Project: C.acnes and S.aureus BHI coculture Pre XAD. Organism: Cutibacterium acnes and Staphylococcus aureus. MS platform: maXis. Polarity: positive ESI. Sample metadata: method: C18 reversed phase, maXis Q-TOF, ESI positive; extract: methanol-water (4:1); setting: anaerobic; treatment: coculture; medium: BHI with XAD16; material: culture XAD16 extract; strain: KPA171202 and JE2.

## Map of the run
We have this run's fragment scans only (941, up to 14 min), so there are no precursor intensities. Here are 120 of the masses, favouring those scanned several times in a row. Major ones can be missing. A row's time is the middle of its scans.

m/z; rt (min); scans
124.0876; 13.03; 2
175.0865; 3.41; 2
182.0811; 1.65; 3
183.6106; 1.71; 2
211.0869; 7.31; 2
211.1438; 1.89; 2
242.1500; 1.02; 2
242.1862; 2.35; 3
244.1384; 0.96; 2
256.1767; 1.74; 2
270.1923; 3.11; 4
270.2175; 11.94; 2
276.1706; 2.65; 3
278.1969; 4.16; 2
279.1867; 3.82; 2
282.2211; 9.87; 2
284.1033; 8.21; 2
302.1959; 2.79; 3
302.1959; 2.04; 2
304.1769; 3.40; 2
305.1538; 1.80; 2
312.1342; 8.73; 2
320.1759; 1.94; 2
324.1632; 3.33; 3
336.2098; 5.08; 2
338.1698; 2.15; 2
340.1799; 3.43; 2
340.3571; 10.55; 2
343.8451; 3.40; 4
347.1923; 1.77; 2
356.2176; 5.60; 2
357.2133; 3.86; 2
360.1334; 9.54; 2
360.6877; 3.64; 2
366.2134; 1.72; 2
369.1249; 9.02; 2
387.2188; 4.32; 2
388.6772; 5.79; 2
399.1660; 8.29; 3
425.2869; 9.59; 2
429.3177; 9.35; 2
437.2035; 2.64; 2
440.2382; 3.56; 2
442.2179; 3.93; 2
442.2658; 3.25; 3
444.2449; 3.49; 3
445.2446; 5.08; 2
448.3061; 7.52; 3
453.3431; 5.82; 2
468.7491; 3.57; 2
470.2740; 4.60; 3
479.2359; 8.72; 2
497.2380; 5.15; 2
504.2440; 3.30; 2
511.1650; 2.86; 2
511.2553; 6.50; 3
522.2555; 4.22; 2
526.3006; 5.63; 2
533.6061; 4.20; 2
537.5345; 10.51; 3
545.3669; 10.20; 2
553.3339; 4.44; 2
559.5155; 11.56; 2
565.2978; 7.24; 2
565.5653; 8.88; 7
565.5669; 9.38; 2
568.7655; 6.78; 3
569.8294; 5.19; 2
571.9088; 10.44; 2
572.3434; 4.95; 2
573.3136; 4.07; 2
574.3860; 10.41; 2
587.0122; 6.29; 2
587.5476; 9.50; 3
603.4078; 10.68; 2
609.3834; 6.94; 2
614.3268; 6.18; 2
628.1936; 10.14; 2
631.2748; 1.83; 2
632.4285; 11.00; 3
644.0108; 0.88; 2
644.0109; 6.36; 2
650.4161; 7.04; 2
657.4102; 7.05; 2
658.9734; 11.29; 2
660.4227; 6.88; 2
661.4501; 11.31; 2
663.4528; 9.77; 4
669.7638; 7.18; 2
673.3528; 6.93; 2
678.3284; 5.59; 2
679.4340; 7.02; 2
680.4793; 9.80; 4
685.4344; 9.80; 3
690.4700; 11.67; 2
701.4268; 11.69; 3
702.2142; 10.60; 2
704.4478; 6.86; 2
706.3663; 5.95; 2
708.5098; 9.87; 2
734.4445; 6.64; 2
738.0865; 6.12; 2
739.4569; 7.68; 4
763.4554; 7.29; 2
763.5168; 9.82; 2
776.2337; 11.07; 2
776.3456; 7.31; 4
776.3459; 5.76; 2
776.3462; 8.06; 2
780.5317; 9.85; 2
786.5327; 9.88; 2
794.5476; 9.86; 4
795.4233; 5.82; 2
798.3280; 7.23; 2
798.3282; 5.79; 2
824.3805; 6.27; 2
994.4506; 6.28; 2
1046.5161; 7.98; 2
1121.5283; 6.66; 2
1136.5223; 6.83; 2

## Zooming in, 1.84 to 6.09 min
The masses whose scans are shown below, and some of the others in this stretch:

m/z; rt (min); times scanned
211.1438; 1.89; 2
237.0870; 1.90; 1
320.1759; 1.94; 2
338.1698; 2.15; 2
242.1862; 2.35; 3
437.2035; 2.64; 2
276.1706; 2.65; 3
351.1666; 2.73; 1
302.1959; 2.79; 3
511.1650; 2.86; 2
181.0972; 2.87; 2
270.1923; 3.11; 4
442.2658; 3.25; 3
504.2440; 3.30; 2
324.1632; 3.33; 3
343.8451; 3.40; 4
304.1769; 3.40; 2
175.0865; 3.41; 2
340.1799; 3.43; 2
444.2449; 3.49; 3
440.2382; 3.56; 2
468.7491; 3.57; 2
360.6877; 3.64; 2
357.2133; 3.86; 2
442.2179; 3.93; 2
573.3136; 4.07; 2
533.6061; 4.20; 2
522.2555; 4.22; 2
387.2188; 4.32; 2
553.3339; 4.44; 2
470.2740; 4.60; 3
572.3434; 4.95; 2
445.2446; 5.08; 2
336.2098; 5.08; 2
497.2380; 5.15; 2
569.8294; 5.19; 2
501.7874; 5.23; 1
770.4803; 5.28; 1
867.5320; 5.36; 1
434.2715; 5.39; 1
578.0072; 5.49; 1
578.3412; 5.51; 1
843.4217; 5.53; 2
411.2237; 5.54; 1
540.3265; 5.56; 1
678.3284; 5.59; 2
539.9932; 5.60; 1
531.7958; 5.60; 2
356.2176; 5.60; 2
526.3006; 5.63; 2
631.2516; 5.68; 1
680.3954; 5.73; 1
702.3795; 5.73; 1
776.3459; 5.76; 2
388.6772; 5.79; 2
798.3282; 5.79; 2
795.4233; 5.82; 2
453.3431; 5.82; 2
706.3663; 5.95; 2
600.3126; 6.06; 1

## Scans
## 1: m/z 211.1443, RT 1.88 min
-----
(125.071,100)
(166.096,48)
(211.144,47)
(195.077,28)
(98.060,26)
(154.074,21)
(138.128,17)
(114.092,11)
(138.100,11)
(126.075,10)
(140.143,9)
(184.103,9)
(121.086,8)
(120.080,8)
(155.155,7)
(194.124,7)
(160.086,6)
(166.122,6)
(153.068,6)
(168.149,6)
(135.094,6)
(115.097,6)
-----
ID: The ion is C11H19N2O2+.
Assigned peaks: m/z 98.060 C5H8NO+ (loss of C6H11NO); m/z 114.092 C6H12NO+ (loss of C5H7NO); m/z 125.071 C6H9N2O+ (loss of C5H10O); m/z 138.128 C9H16N+ (loss of C2H3NO2); m/z 140.143 C9H18N+ (loss of C2HNO2); m/z 154.074 C7H10N2O2+•; m/z 211.144 precursor
Candidates for C11H18N2O2 [M+H]+, with the chance of each: Cyclo(proline-leucine), CC(C)CC1NC(=O)C2CCCN2C1=O: 0.28; none of these: 0.72

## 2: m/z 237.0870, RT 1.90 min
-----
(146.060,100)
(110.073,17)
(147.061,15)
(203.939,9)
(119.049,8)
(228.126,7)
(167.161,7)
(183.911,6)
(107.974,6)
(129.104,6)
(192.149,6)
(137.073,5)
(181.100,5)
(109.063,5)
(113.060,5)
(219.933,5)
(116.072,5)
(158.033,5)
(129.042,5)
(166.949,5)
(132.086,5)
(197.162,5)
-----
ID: The ion is C11H13N2O4+.
Assigned peaks: m/z 113.060 C6H9O2+ (loss of C5H4N2O2); m/z 119.049 C8H7O+ (loss of C3H6N2O3); m/z 146.060 C9H8NO+ (loss of C2H5NO3)
Candidates, with the chance of each: 3-(5-hydroxy-1H-indol-3-yl)-2-oxopropanoic acid, O=C(O)C(=O)Cc1c[nH]c2ccc(O)cc12 as [M+NH4]+: 0.20; 3-(3-hydroxy-2-oxo-2,3-dihydro-1H-indol-3-yl)-alanine, NC(CC1(O)C(=O)Nc2ccccc21)C(=O)O as [M+H]+: 0.04; none of these: 0.76

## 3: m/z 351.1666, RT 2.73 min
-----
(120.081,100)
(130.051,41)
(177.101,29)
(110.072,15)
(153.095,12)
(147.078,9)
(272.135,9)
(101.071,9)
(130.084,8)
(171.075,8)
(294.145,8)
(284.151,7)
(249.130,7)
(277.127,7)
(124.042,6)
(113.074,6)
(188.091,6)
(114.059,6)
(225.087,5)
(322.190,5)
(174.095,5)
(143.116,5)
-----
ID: The ion is C16H23N4O5+.
Assigned peaks: m/z 101.071 C4H9N2O+; m/z 120.081 C8H10N+; m/z 130.051 C5H8NO3+; m/z 177.101 C10H13N2O+ (loss of C6H10N2O4); m/z 188.091 C8H14NO4+ (loss of C8H9N3O); m/z 225.087 C10H13N2O4+ (loss of C6H10N2O); m/z 294.145 C14H20N3O4+ (loss of C2H3NO)
Candidates for C16H22N4O5 [M+H]+, with the chance of each: Phe-Gly-Gln, NC(=O)CCC(NC(=O)CNC(=O)C(N)Cc1ccccc1)C(=O)O: 0.15; Gly-Phe-Gln, NCC(=O)NC(Cc1ccccc1)C(=O)NC(CCC(N)=O)C(=O)O: 0.07; none of these: 0.78

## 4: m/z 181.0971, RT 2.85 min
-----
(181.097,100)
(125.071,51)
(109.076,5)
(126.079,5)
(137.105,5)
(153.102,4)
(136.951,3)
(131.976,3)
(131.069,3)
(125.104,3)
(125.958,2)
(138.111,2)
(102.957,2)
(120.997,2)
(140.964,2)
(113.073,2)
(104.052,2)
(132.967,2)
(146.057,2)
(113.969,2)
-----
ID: The ion is C9H13N2O2+.
Assigned peaks: m/z 109.076 C6H9N2+ (loss of C3H4O2); m/z 125.071 C6H9N2O+ (loss of C3H4O); m/z 153.102 C8H13N2O+ (loss of CO); m/z 181.097 precursor

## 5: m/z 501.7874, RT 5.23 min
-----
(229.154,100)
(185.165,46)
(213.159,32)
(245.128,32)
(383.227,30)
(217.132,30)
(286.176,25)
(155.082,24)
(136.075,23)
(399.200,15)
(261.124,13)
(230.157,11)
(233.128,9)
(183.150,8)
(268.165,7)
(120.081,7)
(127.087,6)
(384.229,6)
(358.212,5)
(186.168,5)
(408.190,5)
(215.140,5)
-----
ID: Fragments with one fitting formula: 155.082 C7H11N2O2+, 136.075 C8H10NO+, 127.087 C6H11N2O+, 120.081 C8H10N+. Often a marker: 136.075 (tyrosine immonium); isomers are possible. No confident formula. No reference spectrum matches.

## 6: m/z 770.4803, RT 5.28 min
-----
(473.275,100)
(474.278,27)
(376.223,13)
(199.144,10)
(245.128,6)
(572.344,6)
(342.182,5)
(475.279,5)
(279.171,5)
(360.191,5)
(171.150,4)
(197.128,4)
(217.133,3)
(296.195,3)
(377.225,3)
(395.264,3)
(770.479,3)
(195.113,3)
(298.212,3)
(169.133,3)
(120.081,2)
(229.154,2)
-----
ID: C40H64N7O8+; most likely C40H63N7O8 as [M+H]+. No structure assigned. Likely class: Polypeptides.
Assigned peaks: m/z 199.144 C10H19N2O2+; m/z 245.128 C14H17N2O2+; m/z 279.171 C15H23N2O3+; m/z 342.182 C19H24N3O3+; m/z 360.191 C19H26N3O4+; m/z 376.223 C20H30N3O4+; m/z 473.275 C25H37N4O5+; m/z 572.344 C30H46N5O6+ (loss of C10H18N2O2); m/z 770.479 precursor
Candidates for C40H63N7O8 [M+H]+, with the chance of each: CC(C)CC(NC(=O)C(Cc1ccccc1)NC(=O)C1CCCN1C(=O)C1CCCN1C(=O)C(NC(=O)C(NC(=O)C(N)C(C)C)C(C)C)C(C)C)C(=O)O (in silico): 0.15; none of these: 0.85

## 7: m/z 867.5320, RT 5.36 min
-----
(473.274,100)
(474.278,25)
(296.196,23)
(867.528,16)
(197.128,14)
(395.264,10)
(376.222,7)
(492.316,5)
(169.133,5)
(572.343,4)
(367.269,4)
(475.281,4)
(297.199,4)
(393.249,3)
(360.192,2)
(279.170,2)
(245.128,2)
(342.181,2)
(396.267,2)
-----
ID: C45H71N8O9+; most likely C45H70N8O9 as [M+H]+. No structure assigned.
Assigned peaks: m/z 197.128 C10H17N2O2+; m/z 296.196 C15H26N3O3+; m/z 572.343 C30H46N5O6+; m/z 867.528 precursor

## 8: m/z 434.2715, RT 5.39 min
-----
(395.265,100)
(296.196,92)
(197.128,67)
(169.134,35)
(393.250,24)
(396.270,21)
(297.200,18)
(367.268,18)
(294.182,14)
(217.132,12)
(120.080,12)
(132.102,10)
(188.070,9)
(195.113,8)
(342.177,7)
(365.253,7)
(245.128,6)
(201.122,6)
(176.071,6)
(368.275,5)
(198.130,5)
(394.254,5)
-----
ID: Fragments with one fitting formula: 169.134 C9H17N2O+, 132.102 C6H14NO2+, 120.080 C8H10N+. No confident formula. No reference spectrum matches.

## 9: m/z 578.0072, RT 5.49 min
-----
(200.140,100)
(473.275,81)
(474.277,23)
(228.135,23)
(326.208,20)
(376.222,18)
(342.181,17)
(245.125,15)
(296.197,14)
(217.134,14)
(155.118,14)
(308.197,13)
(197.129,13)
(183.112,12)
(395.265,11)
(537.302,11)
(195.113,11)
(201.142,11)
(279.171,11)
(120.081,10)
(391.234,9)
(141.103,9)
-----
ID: Fragments with one fitting formula: 155.118 C8H15N2O+, 120.081 C8H10N+. No confident formula. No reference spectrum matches.

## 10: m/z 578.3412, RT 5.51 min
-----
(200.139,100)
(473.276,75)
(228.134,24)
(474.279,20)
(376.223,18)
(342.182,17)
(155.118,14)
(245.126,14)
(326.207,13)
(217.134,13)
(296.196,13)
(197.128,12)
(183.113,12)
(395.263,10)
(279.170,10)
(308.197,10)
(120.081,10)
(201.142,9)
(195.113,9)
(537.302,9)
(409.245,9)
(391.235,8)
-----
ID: Fragments with one fitting formula: 155.118 C8H15N2O+, 120.081 C8H10N+. No confident formula. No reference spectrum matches.

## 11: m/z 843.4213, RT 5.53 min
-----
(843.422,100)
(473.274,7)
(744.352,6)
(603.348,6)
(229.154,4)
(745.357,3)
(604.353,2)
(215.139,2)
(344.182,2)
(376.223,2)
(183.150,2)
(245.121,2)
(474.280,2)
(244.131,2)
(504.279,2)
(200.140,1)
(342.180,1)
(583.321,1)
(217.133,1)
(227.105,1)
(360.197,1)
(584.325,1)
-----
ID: C38H60N8NaO12+; most likely C38H60N8O12 as [M+Na]+. No structure assigned. Another ion of the same compound would help confirm this.
Assigned peaks: m/z 183.150 C10H19N2O+; m/z 215.139 C10H19N2O3+; m/z 229.154 C11H21N2O3+; m/z 744.352 C33H51N7NaO11+ (loss of C5H9NO); m/z 843.422 precursor

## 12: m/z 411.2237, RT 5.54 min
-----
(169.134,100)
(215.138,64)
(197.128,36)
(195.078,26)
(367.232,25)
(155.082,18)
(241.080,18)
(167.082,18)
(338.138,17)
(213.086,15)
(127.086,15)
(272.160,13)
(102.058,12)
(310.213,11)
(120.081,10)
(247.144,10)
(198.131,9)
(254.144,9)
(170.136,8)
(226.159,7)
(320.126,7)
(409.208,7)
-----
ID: Fragments with one fitting formula: 169.134 C9H17N2O+, 167.082 C8H11N2O2+, 127.086 C6H11N2O+, 120.081 C8H10N+. No confident formula. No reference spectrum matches.

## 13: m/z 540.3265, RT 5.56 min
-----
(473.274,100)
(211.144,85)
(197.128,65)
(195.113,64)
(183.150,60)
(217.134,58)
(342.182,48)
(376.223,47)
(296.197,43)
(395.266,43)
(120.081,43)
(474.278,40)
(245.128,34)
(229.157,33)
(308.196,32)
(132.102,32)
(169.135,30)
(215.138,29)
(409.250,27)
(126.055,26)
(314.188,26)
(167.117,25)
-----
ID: Fragments with one fitting formula: 132.102 C6H14NO2+, 126.055 C6H8NO2+, 120.081 C8H10N+. Often a marker: 120.081 (phenylalanine immonium); isomers are possible. No confident formula. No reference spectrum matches.

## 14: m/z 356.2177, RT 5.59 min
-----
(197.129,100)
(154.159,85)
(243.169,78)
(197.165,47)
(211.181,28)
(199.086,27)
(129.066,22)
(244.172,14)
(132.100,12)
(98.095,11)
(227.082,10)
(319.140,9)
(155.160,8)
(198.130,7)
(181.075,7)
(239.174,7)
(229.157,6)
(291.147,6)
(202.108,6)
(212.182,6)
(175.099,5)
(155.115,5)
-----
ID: Best ion formula, uncertain: C17H30N3O5+.
Assigned peaks: m/z 129.066 C5H9N2O2+; m/z 154.159 C10H20N+; m/z 197.129 C10H17N2O2+ (loss of C7H13NO3); m/z 197.165 C11H21N2O+ (loss of C6H9NO4); m/z 202.108 C9H16NO4+ (loss of C8H14N2O); m/z 211.181 C12H23N2O+ (loss of C5H7NO4); m/z 239.174 C13H23N2O2+ (loss of C4H7NO3)

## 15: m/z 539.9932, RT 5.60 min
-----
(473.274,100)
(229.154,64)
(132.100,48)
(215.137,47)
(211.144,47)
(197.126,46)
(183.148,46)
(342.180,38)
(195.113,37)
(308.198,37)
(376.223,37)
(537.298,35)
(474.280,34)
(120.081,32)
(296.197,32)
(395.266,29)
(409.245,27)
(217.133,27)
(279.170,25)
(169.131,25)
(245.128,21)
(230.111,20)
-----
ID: Fragments with one fitting formula: 120.081 C8H10N+. Often a marker: 120.081 (phenylalanine immonium); isomers are possible. No confident formula. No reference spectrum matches.

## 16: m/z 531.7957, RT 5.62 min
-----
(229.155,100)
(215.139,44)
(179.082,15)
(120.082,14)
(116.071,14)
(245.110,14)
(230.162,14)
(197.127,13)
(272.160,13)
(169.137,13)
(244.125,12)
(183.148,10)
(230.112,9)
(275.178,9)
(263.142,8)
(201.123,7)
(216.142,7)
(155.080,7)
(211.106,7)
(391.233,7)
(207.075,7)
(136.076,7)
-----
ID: Fragments with one fitting formula: 136.076 C8H10NO+, 116.071 C5H10NO2+. No confident formula. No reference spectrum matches.

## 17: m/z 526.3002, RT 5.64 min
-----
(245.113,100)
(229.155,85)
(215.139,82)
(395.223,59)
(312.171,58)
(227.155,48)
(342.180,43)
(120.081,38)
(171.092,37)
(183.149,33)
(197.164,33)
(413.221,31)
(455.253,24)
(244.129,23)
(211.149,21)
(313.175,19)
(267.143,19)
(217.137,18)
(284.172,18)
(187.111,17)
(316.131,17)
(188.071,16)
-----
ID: Fragments with one fitting formula: 171.092 C11H11N2+, 120.081 C8H10N+. Often a marker: 120.081 (phenylalanine immonium); isomers are possible. No confident formula. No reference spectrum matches.

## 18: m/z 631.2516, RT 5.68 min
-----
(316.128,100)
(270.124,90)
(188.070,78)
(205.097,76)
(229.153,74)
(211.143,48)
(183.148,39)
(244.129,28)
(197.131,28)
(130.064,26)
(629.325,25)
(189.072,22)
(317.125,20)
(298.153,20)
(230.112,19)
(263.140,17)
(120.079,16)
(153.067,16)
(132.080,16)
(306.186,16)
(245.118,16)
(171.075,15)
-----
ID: Best ion formula, uncertain: C32H35N6O8+.
Assigned peaks: m/z 132.080 C9H10N+; m/z 171.075 C5H9N5O2+•; m/z 183.148 C10H19N2O+; m/z 188.070 C11H10NO2+; m/z 205.097 C11H13N2O2+; m/z 211.143 C9H17N5O+•; m/z 230.112 C7H14N6O3+•; m/z 244.129 C10H18N3O4+; m/z 245.118 C15H17O3+; m/z 270.124 C15H16N3O2+; m/z 306.186 C21H24NO+; m/z 316.128 C16H18N3O4+; m/z 317.125 C15H17N4O4+

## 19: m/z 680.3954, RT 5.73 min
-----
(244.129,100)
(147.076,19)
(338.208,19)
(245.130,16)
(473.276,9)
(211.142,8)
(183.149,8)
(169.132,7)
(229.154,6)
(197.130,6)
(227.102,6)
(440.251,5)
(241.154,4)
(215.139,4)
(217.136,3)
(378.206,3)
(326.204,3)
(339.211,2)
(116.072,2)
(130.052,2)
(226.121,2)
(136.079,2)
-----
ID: C32H54N7O9+; most likely C32H53N7O9 as [M+H]+. No structure assigned.
Assigned peaks: m/z 147.076 C5H11N2O3+; m/z 183.149 C10H19N2O+; m/z 227.102 C10H15N2O4+; m/z 241.154 C12H21N2O3+; m/z 244.129 C10H18N3O4+; m/z 440.251 C20H34N5O6+

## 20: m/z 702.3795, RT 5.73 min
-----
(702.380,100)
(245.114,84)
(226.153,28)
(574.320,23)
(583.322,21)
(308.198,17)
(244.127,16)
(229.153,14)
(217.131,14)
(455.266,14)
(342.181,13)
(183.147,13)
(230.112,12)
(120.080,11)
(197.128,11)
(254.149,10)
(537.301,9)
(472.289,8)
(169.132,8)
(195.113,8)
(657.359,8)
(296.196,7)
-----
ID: Appears at about the same time as scan 19, and together they fit one molecule, C32H53N7O9, as [M+H]+ there and [M+Na]+ here. That would make the ion C32H53N7NaO9+.
Assigned peaks: m/z 120.080 C8H10N+; m/z 169.132 C7H18N2NaO+; m/z 183.147 C8H20N2NaO+; m/z 195.113 C10H15N2O2+; m/z 197.128 C10H17N2O2+; m/z 217.131 C11H18N2NaO+; m/z 226.153 C9H21N3NaO2+; m/z 229.153 C9H22N2NaO3+; m/z 296.196 C15H26N3O3+; m/z 342.181 C19H24N3O3+; m/z 657.359 C31H50N6NaO8+ (loss of CH3NO); m/z 702.380 precursor

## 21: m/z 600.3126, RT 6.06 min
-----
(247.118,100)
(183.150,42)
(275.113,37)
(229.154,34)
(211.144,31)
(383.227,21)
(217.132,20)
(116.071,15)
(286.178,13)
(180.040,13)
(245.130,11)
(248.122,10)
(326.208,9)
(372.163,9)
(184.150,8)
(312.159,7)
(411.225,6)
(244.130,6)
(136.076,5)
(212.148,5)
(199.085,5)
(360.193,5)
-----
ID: Fragments with one fitting formula: 136.076 C8H10NO+, 116.071 C5H10NO2+. No confident formula. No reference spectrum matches.

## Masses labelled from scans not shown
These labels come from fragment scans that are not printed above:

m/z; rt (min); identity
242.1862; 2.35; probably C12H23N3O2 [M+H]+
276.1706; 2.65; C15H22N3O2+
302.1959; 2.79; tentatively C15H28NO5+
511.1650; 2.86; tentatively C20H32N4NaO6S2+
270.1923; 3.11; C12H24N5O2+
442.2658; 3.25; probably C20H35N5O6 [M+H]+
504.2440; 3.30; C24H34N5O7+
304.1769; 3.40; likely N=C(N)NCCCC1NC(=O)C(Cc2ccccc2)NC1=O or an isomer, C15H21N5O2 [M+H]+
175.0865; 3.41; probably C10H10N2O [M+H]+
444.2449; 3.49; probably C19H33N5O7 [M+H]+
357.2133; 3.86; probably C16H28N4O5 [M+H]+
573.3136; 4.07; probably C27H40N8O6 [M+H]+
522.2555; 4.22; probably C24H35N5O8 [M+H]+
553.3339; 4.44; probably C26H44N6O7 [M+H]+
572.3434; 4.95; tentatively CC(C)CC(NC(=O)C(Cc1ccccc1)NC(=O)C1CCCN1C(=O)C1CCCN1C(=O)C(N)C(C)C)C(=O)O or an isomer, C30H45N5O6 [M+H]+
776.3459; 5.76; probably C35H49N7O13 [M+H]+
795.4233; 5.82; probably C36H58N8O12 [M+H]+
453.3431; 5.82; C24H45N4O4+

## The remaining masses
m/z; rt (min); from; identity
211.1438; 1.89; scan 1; C11H19N2O2+
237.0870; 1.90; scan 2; C11H13N2O4+
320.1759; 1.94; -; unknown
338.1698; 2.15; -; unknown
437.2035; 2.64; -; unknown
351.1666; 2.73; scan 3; C16H23N4O5+
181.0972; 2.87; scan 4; C9H13N2O2+
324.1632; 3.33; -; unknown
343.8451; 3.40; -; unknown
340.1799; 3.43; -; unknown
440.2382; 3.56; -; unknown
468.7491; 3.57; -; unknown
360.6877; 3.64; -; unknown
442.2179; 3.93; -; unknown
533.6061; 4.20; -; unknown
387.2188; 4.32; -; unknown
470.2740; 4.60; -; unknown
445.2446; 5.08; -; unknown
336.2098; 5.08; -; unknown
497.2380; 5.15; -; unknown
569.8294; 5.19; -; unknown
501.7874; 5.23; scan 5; unknown
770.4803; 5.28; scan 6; probably C40H63N7O8 [M+H]+
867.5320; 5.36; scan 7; probably C45H70N8O9 [M+H]+
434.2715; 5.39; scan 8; unknown
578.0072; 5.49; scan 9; unknown
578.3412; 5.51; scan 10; unknown
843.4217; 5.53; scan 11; probably C38H60N8O12 [M+Na]+
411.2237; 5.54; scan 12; unknown
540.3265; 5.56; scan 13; unknown
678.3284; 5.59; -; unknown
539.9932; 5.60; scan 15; unknown
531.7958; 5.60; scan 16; unknown
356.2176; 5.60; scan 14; tentatively C17H30N3O5+
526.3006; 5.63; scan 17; unknown
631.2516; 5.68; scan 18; tentatively C32H35N6O8+
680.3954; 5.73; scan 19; probably C32H53N7O9 [M+H]+
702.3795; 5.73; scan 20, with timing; probably [M+Na]+ of the molecule that gives 680.3954 (C32H53N7O9)
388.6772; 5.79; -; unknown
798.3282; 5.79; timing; probably [M+Na]+ of the molecule that gives 776.3459 (C35H49N7O13)
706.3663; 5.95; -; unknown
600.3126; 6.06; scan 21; unknown

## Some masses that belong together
- At 5.73 min, 2 masses probably come from one molecule, C32H53N7O9: 680.3954 [M+H]+ and 702.3795 [M+Na]+.
- At 5.76 min, 2 masses probably come from one molecule, C35H49N7O13: 776.3459 [M+H]+ and 798.3282 [M+Na]+.